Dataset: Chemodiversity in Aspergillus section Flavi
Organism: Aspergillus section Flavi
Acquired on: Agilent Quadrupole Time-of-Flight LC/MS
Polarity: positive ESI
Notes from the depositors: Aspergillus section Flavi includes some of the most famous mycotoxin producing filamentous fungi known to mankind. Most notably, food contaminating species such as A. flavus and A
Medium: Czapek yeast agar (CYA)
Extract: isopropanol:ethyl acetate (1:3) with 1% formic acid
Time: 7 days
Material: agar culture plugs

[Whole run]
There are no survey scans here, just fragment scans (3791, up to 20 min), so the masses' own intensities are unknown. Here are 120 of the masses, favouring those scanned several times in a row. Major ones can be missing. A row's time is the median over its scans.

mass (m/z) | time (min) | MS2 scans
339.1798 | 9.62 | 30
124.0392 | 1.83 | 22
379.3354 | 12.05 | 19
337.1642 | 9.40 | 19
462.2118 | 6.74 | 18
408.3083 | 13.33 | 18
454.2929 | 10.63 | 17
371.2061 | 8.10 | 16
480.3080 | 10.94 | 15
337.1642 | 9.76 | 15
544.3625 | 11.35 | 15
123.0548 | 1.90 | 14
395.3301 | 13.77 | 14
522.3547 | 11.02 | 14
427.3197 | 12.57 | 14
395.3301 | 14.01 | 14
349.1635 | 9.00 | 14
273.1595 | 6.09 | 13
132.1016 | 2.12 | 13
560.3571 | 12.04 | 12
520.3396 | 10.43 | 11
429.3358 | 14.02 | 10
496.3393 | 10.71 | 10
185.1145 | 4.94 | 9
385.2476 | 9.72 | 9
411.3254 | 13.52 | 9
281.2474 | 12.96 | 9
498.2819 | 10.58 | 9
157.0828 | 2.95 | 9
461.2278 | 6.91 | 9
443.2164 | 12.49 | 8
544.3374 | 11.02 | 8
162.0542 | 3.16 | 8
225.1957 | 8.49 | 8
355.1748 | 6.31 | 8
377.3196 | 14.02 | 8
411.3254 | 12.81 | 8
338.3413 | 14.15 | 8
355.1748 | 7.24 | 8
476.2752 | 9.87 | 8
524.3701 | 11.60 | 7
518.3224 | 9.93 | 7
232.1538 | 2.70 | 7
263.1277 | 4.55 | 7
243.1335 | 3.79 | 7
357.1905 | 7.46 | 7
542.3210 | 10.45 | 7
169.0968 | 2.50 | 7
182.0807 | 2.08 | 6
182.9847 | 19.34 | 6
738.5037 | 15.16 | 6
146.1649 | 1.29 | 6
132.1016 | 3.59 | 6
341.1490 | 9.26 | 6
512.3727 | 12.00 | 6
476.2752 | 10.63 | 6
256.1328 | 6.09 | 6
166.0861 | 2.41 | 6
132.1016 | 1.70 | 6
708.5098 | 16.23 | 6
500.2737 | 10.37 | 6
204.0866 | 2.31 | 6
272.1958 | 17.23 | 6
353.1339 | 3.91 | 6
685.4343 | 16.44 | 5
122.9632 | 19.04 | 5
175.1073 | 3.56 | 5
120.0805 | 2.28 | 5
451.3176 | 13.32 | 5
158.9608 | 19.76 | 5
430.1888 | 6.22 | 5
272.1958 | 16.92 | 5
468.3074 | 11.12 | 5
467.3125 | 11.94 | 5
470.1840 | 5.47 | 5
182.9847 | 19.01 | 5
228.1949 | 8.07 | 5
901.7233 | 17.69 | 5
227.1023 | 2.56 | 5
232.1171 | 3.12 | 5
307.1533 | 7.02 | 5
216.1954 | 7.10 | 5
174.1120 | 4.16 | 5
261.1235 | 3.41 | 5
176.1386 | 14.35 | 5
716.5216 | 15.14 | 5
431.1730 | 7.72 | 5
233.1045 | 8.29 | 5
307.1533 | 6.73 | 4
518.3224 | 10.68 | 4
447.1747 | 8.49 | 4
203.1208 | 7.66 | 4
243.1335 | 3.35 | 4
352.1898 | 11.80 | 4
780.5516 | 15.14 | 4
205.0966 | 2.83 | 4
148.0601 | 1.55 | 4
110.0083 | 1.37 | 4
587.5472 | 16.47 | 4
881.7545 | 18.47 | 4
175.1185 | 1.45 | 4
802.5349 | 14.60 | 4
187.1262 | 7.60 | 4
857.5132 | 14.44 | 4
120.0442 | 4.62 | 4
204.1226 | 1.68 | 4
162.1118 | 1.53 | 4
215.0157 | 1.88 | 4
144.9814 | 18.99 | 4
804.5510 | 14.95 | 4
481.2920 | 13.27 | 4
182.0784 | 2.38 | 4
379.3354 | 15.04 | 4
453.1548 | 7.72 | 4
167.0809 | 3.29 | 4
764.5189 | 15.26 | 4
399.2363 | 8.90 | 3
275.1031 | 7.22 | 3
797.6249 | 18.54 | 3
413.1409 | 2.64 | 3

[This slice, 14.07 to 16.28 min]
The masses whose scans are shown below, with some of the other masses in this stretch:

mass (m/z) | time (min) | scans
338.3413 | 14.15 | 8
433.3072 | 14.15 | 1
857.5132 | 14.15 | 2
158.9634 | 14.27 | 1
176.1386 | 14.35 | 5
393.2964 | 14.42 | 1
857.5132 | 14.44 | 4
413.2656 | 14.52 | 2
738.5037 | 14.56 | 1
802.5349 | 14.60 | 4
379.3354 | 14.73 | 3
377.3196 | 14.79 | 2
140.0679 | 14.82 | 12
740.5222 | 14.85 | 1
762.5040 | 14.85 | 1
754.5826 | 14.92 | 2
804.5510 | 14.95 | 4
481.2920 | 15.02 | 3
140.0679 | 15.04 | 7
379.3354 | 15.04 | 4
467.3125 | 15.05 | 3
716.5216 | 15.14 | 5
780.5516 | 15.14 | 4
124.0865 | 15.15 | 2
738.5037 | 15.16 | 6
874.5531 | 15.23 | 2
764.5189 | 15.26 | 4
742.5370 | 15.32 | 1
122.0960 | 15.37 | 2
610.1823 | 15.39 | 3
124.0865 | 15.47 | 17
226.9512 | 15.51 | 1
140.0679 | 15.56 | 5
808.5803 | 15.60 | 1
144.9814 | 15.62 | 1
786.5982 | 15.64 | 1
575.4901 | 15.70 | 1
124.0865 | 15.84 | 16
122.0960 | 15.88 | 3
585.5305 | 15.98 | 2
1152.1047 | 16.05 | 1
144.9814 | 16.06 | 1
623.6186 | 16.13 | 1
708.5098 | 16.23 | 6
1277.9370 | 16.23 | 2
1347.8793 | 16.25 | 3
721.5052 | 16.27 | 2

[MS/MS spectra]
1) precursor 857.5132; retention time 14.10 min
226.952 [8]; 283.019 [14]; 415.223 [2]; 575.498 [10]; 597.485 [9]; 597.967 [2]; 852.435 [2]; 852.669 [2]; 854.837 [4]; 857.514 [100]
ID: Likely formula C43H79O13P ([M+Na]+, ion C43H79NaO13P+). Estimated probability 0.84.
Peak formulas, by exact mass:
- 857.514 = C43H79NaO13P+ precursor
- 575.498 = C35H68NaO4+
- 283.019 = C6H13NaO9P+

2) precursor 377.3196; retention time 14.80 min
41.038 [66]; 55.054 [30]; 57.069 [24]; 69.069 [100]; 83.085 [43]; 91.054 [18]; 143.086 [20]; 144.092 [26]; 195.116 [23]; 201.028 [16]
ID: Best ion formula, uncertain: C28H41+. A better scan would help confirm this. Estimated probability 0.79.
Peak formulas, by exact mass:
- 195.116 = C15H15+
- 143.086 = C11H11+
- 91.054 = C7H7+
- 83.085 = C6H11+
- 69.069 = C5H9+
- 57.069 = C4H9+
- 55.054 = C4H7+
- 41.038 = C3H5+

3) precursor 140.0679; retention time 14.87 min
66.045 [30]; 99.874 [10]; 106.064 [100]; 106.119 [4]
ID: Best ion formula, uncertain: C5H11NNaO2+. A better scan would help confirm this. Some main peaks are unassigned, so the spectrum may be mixed.

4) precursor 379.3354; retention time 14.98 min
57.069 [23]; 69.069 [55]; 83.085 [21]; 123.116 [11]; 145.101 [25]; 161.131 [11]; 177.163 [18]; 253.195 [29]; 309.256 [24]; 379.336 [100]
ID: Best ion formula, uncertain: C28H43+. Estimated probability 0.82.
Structure candidates, most likely first:
- Ergosterol, CC(C)C(C)C=CC(C)C1CCC2C3=CC=C4CC(O)CCC4(C)C3CCC21C as [M+H-H2O]+: 10%
- Vitamin D2, C=C1CCC(O)CC1=CC=C1CCCC2(C)C1CCC2C(C)C=CC(C)C(C)C as [M+H-H2O]+: 10%
- CC(C)C(C)C=CC(C)C1CCC2C3=CC=C4CC=CCC4(C)C3CCC21C as [M+H]+ (in silico): 4%
- not listed: 76%
Peak formulas, by exact mass:
- 379.336 = C28H43+ precursor
- 309.256 = C23H33+ loss of C5H10
- 253.195 = C19H25+
- 177.163 = C13H21+
- 161.131 = C12H17+
- 145.101 = C11H13+
- 123.116 = C9H15+
- 83.085 = C6H11+
- 69.069 = C5H9+
- 57.069 = C4H9+

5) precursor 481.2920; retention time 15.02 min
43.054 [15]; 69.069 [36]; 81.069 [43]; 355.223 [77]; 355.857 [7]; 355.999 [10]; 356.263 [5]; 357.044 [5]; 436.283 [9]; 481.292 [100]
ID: Likely formula C28H42O5 ([M+Na]+, ion C28H42NaO5+). A better scan would help confirm this. Estimated probability 0.78.
Structure candidates for C28H42O5 [M+Na]+, most likely first:
- Chaxine B, CC(C)C(C)C=CC(C)C1CCC2C(=CC(=O)OC3(C)CCC(O)CC3=O)C(=O)CCC21C: 29%
- CC(C)C(C)C=CC(C)C1CCC2C(=CC(=O)OC3CCC(C)(O)C(=O)C3)C(=O)CCC21C: 4%
- not listed: 67%
Peak formulas, by exact mass:
- 481.292 = C28H42NaO5+ precursor
- 355.223 = C21H32NaO3+
- 81.069 = C6H9+
- 69.069 = C5H9+
- 43.054 = C3H7+

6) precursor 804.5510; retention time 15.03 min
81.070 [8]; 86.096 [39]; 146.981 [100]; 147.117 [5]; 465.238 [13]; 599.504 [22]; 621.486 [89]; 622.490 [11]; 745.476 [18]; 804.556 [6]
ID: Tentatively the lipid PC 36:4 (C44H80NO8P, [M+Na]+). Estimated probability 0.59.
Peak formulas, by exact mass:
- 804.556 = C44H80NNaO8P+ precursor
- 745.476 = C41H71NaO8P+ loss of C3H9N
- 599.504 = C39H67O4+
- 147.117 = C11H15+
- 146.981 = C2H5NaO4P+
- 86.096 = C5H12N+
- 81.070 = C6H9+

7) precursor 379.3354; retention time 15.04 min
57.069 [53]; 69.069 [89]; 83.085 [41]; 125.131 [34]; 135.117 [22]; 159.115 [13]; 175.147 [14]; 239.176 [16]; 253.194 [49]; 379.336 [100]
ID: [M+H-H2O]+ of C28H44O; probably Ergosterol, CC(C)C(C)C=CC(C)C1CCC2C3=CC=C4CC(O)CCC4(C)C3CCC21C or a near isomer. Estimated probability 0.74.
Structure candidates for C28H44O [M+H-H2O]+, most likely first:
- Ergosterol, CC(C)C(C)C=CC(C)C1CCC2C3=CC=C4CC(O)CCC4(C)C3CCC21C: 35%
- not listed: 65%
Peak formulas, by exact mass:
- 379.336 = C28H43+ precursor
- 253.194 = C19H25+
- 175.147 = C13H19+
- 135.117 = C10H15+
- 125.131 = C9H17+
- 83.085 = C6H11+
- 69.069 = C5H9+
- 57.069 = C4H9+

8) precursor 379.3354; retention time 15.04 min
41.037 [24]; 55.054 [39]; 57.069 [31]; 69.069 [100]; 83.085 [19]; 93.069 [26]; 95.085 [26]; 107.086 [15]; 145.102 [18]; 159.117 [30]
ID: Ion formula C28H43+; adduct and structure open. Estimated probability 0.98. Likely class: Steroids and steroid derivatives. A better scan would help confirm this.
Structure candidates, most likely first:
- Ergosterol, CC(C)C(C)C=CC(C)C1CCC2C3=CC=C4CC(O)CCC4(C)C3CCC21C as [M+H-H2O]+: 23%
- CC(C)C(C)C=CC(C)C1CCC2C3C(O)C=C4CC(O)CCC4(C)C3CCC12C as [M+H-2H2O]+: 7%
- CC1=C(C=CC2=CCCC3(C)C2CCC3C(C)C=CC(C)C(C)C)CC(O)CC1 as [M+H-H2O]+: 4%
- ergosta-7,22-diene-3beta,6beta-diol, CC(C)C(C)C=CC(C)C1CCC2C3=CC(O)C4CC(O)CCC4(C)C3CCC21C as [M+H-2H2O]+: 3%
- not listed: 63%
Peak formulas, by exact mass:
- 159.117 = C12H15+
- 145.102 = C11H13+
- 107.086 = C8H11+
- 95.085 = C7H11+
- 93.069 = C7H9+
- 83.085 = C6H11+
- 69.069 = C5H9+
- 57.069 = C4H9+
- 55.054 = C4H7+

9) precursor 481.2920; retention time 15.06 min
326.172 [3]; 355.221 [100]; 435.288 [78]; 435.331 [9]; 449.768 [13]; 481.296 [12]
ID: Best ion formula, uncertain: C28H42NaO5+. A better scan would help confirm this. Some main peaks are unassigned, so the spectrum may be mixed.

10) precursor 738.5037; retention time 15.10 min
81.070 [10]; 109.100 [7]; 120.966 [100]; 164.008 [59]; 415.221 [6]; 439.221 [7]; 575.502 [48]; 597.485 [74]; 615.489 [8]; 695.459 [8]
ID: Ion formula C39H74NNaO8P+; adduct and structure open. Estimated probability 0.97.
Peak formulas, by exact mass:
- 695.459 = C37H69NaO8P+ loss of C2H5N
- 575.502 = C37H67O4+
- 439.221 = C21H37NaO6P+
- 415.221 = C19H37NaO6P+
- 164.008 = C2H8NNaO4P+
- 109.100 = C8H13+
- 81.070 = C6H9+

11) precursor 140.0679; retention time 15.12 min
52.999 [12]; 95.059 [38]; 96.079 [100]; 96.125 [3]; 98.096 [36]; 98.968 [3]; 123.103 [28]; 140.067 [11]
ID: Likely formula C5H11NO2 ([M+Na]+, ion C5H11NNaO2+). Estimated probability 0.70.
Structure candidates for C5H11NO2 [M+Na]+, most likely first:
- VALINE, CC(C)C(N)C(=O)O: 17%
- Amyl nitrite, CC(C)CCON=O: 3%
- not listed: 80%
Peak formulas, by exact mass:
- 140.067 = C5H11NNaO2+ precursor
- 96.079 = C4H11NNa+ loss of CO2
- 52.999 = CH2NaO+ loss of C4H9NO

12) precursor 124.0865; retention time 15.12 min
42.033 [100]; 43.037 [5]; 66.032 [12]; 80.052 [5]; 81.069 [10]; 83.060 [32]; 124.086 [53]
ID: Ion formula C6H10N3+; adduct and structure open. A better scan would help confirm this. Estimated probability 0.98.
Peak formulas, by exact mass:
- 124.086 = C6H10N3+ precursor
- 83.060 = C4H7N2+ loss of C2H3N
- 42.033 = C2H4N+ loss of C4H6N2

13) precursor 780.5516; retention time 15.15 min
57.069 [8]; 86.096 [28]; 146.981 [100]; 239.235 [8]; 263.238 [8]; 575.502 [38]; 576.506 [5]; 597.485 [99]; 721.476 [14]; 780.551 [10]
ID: Likely formula C42H80NO8P ([M+Na]+, ion C42H80NNaO8P+). Estimated probability 0.81. Likely class: Glycerophospholipids.
Peak formulas, by exact mass:
- 780.551 = C42H80NNaO8P+ precursor
- 721.476 = C39H71NaO8P+ loss of C3H9N
- 146.981 = C2H5NaO4P+
- 86.096 = C5H12N+
- 57.069 = C4H9+

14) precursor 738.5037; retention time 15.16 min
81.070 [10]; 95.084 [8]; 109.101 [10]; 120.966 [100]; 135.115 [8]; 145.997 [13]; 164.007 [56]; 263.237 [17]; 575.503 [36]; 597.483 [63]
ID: Ion formula C39H74NNaO8P+; adduct and structure open. Estimated probability 0.97.
Peak formulas, by exact mass:
- 597.483 = C37H66NaO4+
- 575.503 = C37H67O4+
- 263.237 = C18H31O+
- 164.007 = C2H8NNaO4P+
- 145.997 = C2H6NNaO3P+
- 135.115 = C10H15+
- 109.101 = C8H13+
- 81.070 = C6H9+

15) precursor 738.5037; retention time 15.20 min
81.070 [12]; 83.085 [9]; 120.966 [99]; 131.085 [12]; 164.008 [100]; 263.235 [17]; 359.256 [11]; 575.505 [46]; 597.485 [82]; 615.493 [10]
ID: Likely formula C39H74NO8P ([M+Na]+, ion C39H74NNaO8P+). Estimated probability 0.90.
Peak formulas, by exact mass:
- 615.493 = C37H68NaO5+
- 263.235 = C18H31O+
- 164.008 = C2H8NNaO4P+
- 131.085 = C10H11+
- 83.085 = C6H11+
- 81.070 = C6H9+

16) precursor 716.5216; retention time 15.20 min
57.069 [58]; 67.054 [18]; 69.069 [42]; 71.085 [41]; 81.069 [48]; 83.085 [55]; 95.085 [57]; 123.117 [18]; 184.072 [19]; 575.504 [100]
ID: Elutes with scan 15, and together they fit one molecule, C39H74NO8P, as [M+Na]+ there and [M+H]+ here. So this ion is probably C39H75NO8P+.
Peak formulas, by exact mass:
- 575.504 = C37H67O4+
- 184.072 = C5H15NO4P+
- 123.117 = C9H15+
- 95.085 = C7H11+
- 83.085 = C6H11+
- 81.069 = C6H9+
- 71.085 = C5H11+
- 69.069 = C5H9+
- 67.054 = C5H7+
- 57.069 = C4H9+

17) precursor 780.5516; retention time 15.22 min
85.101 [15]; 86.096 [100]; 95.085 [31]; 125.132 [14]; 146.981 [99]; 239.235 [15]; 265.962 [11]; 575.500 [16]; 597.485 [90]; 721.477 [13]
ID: Likely formula C42H80NO8P ([M+Na]+, ion C42H80NNaO8P+). Estimated probability 0.74.
Peak formulas, by exact mass:
- 721.477 = C39H71NaO8P+ loss of C3H9N
- 146.981 = C2H5NaO4P+
- 125.132 = C9H17+
- 95.085 = C7H11+
- 86.096 = C5H12N+
- 85.101 = C6H13+

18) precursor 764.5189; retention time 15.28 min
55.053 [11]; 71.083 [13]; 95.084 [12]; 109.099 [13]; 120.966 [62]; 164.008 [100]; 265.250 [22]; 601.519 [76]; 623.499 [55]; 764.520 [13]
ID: Probably PE 36:3, C41H76NO8P, as [M+Na]+. Estimated probability 0.89.
Peak formulas, by exact mass:
- 764.520 = C41H76NNaO8P+ precursor
- 623.499 = C39H68NaO4+
- 601.519 = C39H69O4+
- 265.250 = C16H34NaO+
- 164.008 = C2H8NNaO4P+

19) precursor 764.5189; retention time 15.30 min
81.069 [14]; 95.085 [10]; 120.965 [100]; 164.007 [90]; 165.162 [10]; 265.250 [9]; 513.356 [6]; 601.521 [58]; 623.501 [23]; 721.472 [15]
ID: Ion formula C41H76NNaO8P+; adduct and structure open.

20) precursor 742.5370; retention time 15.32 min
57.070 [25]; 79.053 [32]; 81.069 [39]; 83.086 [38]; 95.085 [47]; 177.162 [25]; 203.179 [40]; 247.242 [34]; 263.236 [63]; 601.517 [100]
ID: Comes out with scan 18, and together they fit one molecule, C41H76NO8P, as [M+Na]+ there and [M+H]+ here. Fragments are those of a phosphatidylethanolamine. Mass fits PE 36:3, C41H76NO8P, as [M+H]+.
Peak formulas, by exact mass:
- 601.517 = C39H69O4+
- 263.236 = C18H31O+
- 247.242 = C18H31+
- 203.179 = C15H23+
- 177.162 = C13H21+
- 95.085 = C7H11+
- 83.086 = C6H11+
- 81.069 = C6H9+
- 79.053 = C6H7+
- 57.070 = C4H9+

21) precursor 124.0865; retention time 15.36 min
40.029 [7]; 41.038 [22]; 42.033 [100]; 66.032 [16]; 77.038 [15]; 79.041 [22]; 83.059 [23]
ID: Ion formula C6H10N3+; adduct and structure open. A better scan would help confirm this.

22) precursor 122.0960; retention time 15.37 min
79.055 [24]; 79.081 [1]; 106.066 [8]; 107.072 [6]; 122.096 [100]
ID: Likely formula C8H11N ([M+H]+, ion C8H12N+). A better scan would help confirm this. Estimated probability 0.91.
Structure candidates for C8H11N [M+H]+, most likely first:
- 2,4,6-Trimethylpyridine, Cc1cc(C)nc(C)c1: 43%
- 2,3,6-trimethylpyridine, Cc1ccc(C)c(C)n1: 6%
- not listed: 51%
Peak formulas, by exact mass:
- 122.096 = C8H12N+ precursor
- 106.066 = C7H8N+ loss of CH4
- 79.055 = C6H7+ loss of C2H5N

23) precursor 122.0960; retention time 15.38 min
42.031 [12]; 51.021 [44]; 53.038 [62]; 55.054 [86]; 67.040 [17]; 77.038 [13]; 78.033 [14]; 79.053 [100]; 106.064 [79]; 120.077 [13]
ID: Ion formula C8H12N+; adduct and structure open. A better scan would help confirm this. Estimated probability 0.98.
Peak formulas, by exact mass:
- 106.064 = C7H8N+ loss of CH4
- 78.033 = C5H4N+ loss of C3H8
- 77.038 = C6H5+ loss of C2H7N
- 55.054 = C4H7+ loss of C4H5N
- 53.038 = C4H5+ loss of C4H7N

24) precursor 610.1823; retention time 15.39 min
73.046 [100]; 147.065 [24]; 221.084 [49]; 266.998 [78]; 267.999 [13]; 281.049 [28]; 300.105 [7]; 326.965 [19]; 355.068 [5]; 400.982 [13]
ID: Reads as siloxane background ion. Estimated probability 0.95.

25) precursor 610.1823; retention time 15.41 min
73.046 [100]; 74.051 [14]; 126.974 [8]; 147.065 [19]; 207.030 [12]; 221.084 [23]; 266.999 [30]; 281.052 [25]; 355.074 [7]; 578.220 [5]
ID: Reads as siloxane background ion. Estimated probability 0.95.

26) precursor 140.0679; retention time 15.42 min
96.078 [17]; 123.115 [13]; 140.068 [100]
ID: Likely formula C5H11NO2 ([M+Na]+, ion C5H11NNaO2+). A better scan would help confirm this. Estimated probability 0.71.
Structure candidates for C5H11NO2 [M+Na]+, most likely first:
- Amyl nitrite, CC(C)CCON=O: 21%
- VALINE, CC(C)C(N)C(=O)O: 4%
- Isovaline, CCC(C)(N)C(=O)O: 3%
- not listed: 72%
Peak formulas, by exact mass:
- 140.068 = C5H11NNaO2+ precursor
- 96.078 = C4H11NNa+ loss of CO2

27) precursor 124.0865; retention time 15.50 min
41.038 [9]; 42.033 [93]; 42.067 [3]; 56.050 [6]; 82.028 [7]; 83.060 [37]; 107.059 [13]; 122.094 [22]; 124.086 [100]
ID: Ion formula C6H10N3+; adduct and structure open. A better scan would help confirm this. Estimated probability 0.96.
Peak formulas, by exact mass:
- 124.086 = C6H10N3+ precursor
- 107.059 = C6H7N2+ loss of NH3
- 83.060 = C4H7N2+ loss of C2H3N
- 42.033 = C2H4N+ loss of C4H6N2
- 41.038 = C3H5+ loss of C3H5N3

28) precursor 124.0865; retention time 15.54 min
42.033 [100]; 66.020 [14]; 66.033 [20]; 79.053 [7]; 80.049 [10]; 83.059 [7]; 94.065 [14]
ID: Likely formula C6H9N3 ([M+H]+, ion C6H10N3+). A better scan would help confirm this. Estimated probability 0.82.
Structure candidates for C6H9N3 [M+H]+, most likely first:
- 3,3'-Iminobispropanenitrile, N#CCCNCCC#N: 37%
- 2,5-dimethylpyrimidin-4-amine, Cc1ncc(C)c(N)n1: 4%
- 2-amino-4,6-dimethylpyrimidine, Cc1cc(C)nc(N)n1: 4%
- not listed: 55%
Peak formulas, by exact mass:
- 80.049 = C5H6N+ loss of CH4N2
- 42.033 = C2H4N+ loss of C4H6N2

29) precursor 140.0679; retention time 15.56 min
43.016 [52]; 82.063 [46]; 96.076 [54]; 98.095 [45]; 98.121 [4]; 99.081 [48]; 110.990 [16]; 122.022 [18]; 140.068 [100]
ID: Best ion formula, uncertain: C5H11NNaO2+. A better scan would help confirm this.

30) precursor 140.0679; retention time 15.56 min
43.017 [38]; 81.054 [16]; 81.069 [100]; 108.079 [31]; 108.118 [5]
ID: Best ion formula, uncertain: C5H11NNaO2+. A better scan would help confirm this.

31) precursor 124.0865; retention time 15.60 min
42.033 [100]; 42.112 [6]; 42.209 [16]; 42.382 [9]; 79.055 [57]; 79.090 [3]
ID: Ion formula C6H10N3+; adduct and structure open. A better scan would help confirm this.

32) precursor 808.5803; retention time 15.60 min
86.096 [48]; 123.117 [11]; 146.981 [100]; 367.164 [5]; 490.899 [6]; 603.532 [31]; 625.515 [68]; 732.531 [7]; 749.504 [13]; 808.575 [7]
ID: Best ion formula, uncertain: C44H84NNaO8P+. Estimated probability 0.77.
Peak formulas, by exact mass:
- 808.575 = C44H84NNaO8P+ precursor
- 749.504 = C41H75NaO8P+ loss of C3H9N
- 146.981 = C2H5NaO4P+
- 123.117 = C9H15+
- 86.096 = C5H12N+

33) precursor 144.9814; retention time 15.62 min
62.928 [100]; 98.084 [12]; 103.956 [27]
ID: Reads as inorganic or metal-containing ion. Estimated probability 0.80.

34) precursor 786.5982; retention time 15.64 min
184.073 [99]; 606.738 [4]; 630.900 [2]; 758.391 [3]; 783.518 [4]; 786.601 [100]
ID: PC 36:2, C44H84NO8P, [M+H]+; phosphatidylcholine by its class-specific fragments.
Peak formulas, by exact mass:
- 786.601 = C44H85NO8P+ precursor
- 184.073 = C5H15NO4P+

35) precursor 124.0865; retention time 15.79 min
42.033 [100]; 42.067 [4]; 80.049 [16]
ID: Ion formula C6H10N3+; adduct and structure open. Estimated probability 0.98.
Peak formulas, by exact mass:
- 80.049 = C5H6N+ loss of CH4N2
- 42.033 = C2H4N+ loss of C4H6N2

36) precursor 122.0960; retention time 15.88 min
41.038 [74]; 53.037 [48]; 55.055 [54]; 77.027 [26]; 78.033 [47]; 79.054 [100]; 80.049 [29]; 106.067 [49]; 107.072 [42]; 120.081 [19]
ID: Likely formula C8H11N ([M+H]+, ion C8H12N+). A better scan would help confirm this. Estimated probability 0.93.
Structure candidates for C8H11N [M+H]+, most likely first:
- 2,4,6-Trimethylpyridine, Cc1cc(C)nc(C)c1: 26%
- 2,3,6-trimethylpyridine, Cc1ccc(C)c(C)n1: 6%
- 2,3,5-Trimethylpyridine, Cc1cnc(C)c(C)c1: 4%
- not listed: 64%
Peak formulas, by exact mass:
- 80.049 = C5H6N+ loss of C3H6
- 79.054 = C6H7+ loss of C2H5N
- 78.033 = C5H4N+ loss of C3H8
- 53.037 = C4H5+ loss of C4H7N
- 41.038 = C3H5+ loss of C5H7N

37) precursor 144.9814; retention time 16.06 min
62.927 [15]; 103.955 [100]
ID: Reads as inorganic or metal-containing ion. A better scan would help confirm this. Estimated probability 0.78.

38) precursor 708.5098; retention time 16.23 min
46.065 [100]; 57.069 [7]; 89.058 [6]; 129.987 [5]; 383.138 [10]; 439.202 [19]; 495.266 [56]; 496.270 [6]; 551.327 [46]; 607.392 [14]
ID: Fragments with one fitting formula: 57.069 C4H9+, 46.065 C2H8N+.

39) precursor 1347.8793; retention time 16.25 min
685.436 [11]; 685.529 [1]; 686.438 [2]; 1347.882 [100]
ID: Ion formula C84H126NaO8P2+; adduct and structure open. This ion alone may not settle the call.

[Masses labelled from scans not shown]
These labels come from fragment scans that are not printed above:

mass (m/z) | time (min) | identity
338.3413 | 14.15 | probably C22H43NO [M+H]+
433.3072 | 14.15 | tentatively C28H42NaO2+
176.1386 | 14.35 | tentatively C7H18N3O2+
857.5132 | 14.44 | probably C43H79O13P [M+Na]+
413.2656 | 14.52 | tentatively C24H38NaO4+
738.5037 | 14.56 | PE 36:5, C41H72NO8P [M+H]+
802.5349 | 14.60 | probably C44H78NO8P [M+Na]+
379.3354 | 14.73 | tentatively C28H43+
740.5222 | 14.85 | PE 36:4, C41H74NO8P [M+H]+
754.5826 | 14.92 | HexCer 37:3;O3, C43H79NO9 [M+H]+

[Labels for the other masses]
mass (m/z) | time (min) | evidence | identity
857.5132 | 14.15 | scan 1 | probably C43H79O13P [M+Na]+
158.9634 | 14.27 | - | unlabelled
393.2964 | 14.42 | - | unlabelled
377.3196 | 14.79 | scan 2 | tentatively C28H41+
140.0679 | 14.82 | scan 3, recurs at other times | tentatively C5H11NNaO2+ (the spectrum may be mixed) (perhaps background, or a peak's tail)
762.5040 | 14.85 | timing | probably [M+Na]+ of the molecule that gives 740.5222 (PE 36:4)
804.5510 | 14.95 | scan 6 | tentatively PC 36:4, C44H80NO8P [M+Na]+
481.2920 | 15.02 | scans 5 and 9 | probably C28H42O5 [M+Na]+
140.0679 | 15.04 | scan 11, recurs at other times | probably C5H11NO2 [M+Na]+ (perhaps background, or a peak's tail)
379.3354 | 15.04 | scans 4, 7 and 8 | likely Ergosterol or an isomer, C28H44O [M+H-H2O]+
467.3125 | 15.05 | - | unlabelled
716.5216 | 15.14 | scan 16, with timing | probably [M+H]+ of the molecule that gives 738.5037 (C39H74NO8P)
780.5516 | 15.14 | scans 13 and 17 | probably C42H80NO8P [M+Na]+
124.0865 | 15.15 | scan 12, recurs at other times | probably C6H10N3+ (perhaps background, or a peak's tail)
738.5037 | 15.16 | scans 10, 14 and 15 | probably C39H74NO8P [M+Na]+
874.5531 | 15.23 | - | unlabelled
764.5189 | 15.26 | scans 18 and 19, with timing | probably [M+Na]+ of the molecule that gives 742.5370 (PE 36:3)
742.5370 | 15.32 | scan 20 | PE 36:3, C41H76NO8P [M+H]+
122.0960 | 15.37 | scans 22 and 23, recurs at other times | probably C8H11N [M+H]+ (perhaps background, or a peak's tail)
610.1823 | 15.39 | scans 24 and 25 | probably a siloxane background ion
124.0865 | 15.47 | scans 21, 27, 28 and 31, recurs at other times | probably C6H9N3 [M+H]+ (perhaps background, or a peak's tail)
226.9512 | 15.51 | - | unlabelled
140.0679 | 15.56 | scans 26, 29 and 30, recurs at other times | probably C5H11NO2 [M+Na]+ (perhaps background, or a peak's tail)
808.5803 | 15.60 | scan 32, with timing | probably [M+Na]+ of the molecule that gives 786.5982 (PC 36:2)
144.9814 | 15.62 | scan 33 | probably an inorganic or metal-containing ion
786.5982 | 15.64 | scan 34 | PC 36:2, C44H84NO8P [M+H]+
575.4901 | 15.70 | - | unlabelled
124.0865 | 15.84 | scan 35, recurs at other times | C6H10N3+ (perhaps background, or a peak's tail)
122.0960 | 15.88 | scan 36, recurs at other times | probably C8H11N [M+H]+ (perhaps background, or a peak's tail)
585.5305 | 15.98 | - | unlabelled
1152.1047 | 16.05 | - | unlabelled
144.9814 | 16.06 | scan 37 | probably an inorganic or metal-containing ion
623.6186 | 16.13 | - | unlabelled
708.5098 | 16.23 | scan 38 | unlabelled
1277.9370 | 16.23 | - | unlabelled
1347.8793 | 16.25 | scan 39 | probably C84H126NaO8P2+
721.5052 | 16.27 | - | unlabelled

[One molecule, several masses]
- At 14.85 min, 2 masses probably come from one molecule, PE 36:4 (C41H74NO8P): 740.5222 [M+H]+ and 762.5040 [M+Na]+.
- At 15.16 min, 2 masses probably come from one molecule, C39H74NO8P: 738.5037 [M+Na]+ and 716.5216 [M+H]+.
- At 15.32 min, 2 masses probably come from one molecule, PE 36:3 (C41H76NO8P): 742.5370 [M+H]+ and 764.5189 [M+Na]+.
- At 15.64 min, 2 masses probably come from one molecule, PC 36:2 (C44H84NO8P): 786.5982 [M+H]+ and 808.5803 [M+Na]+.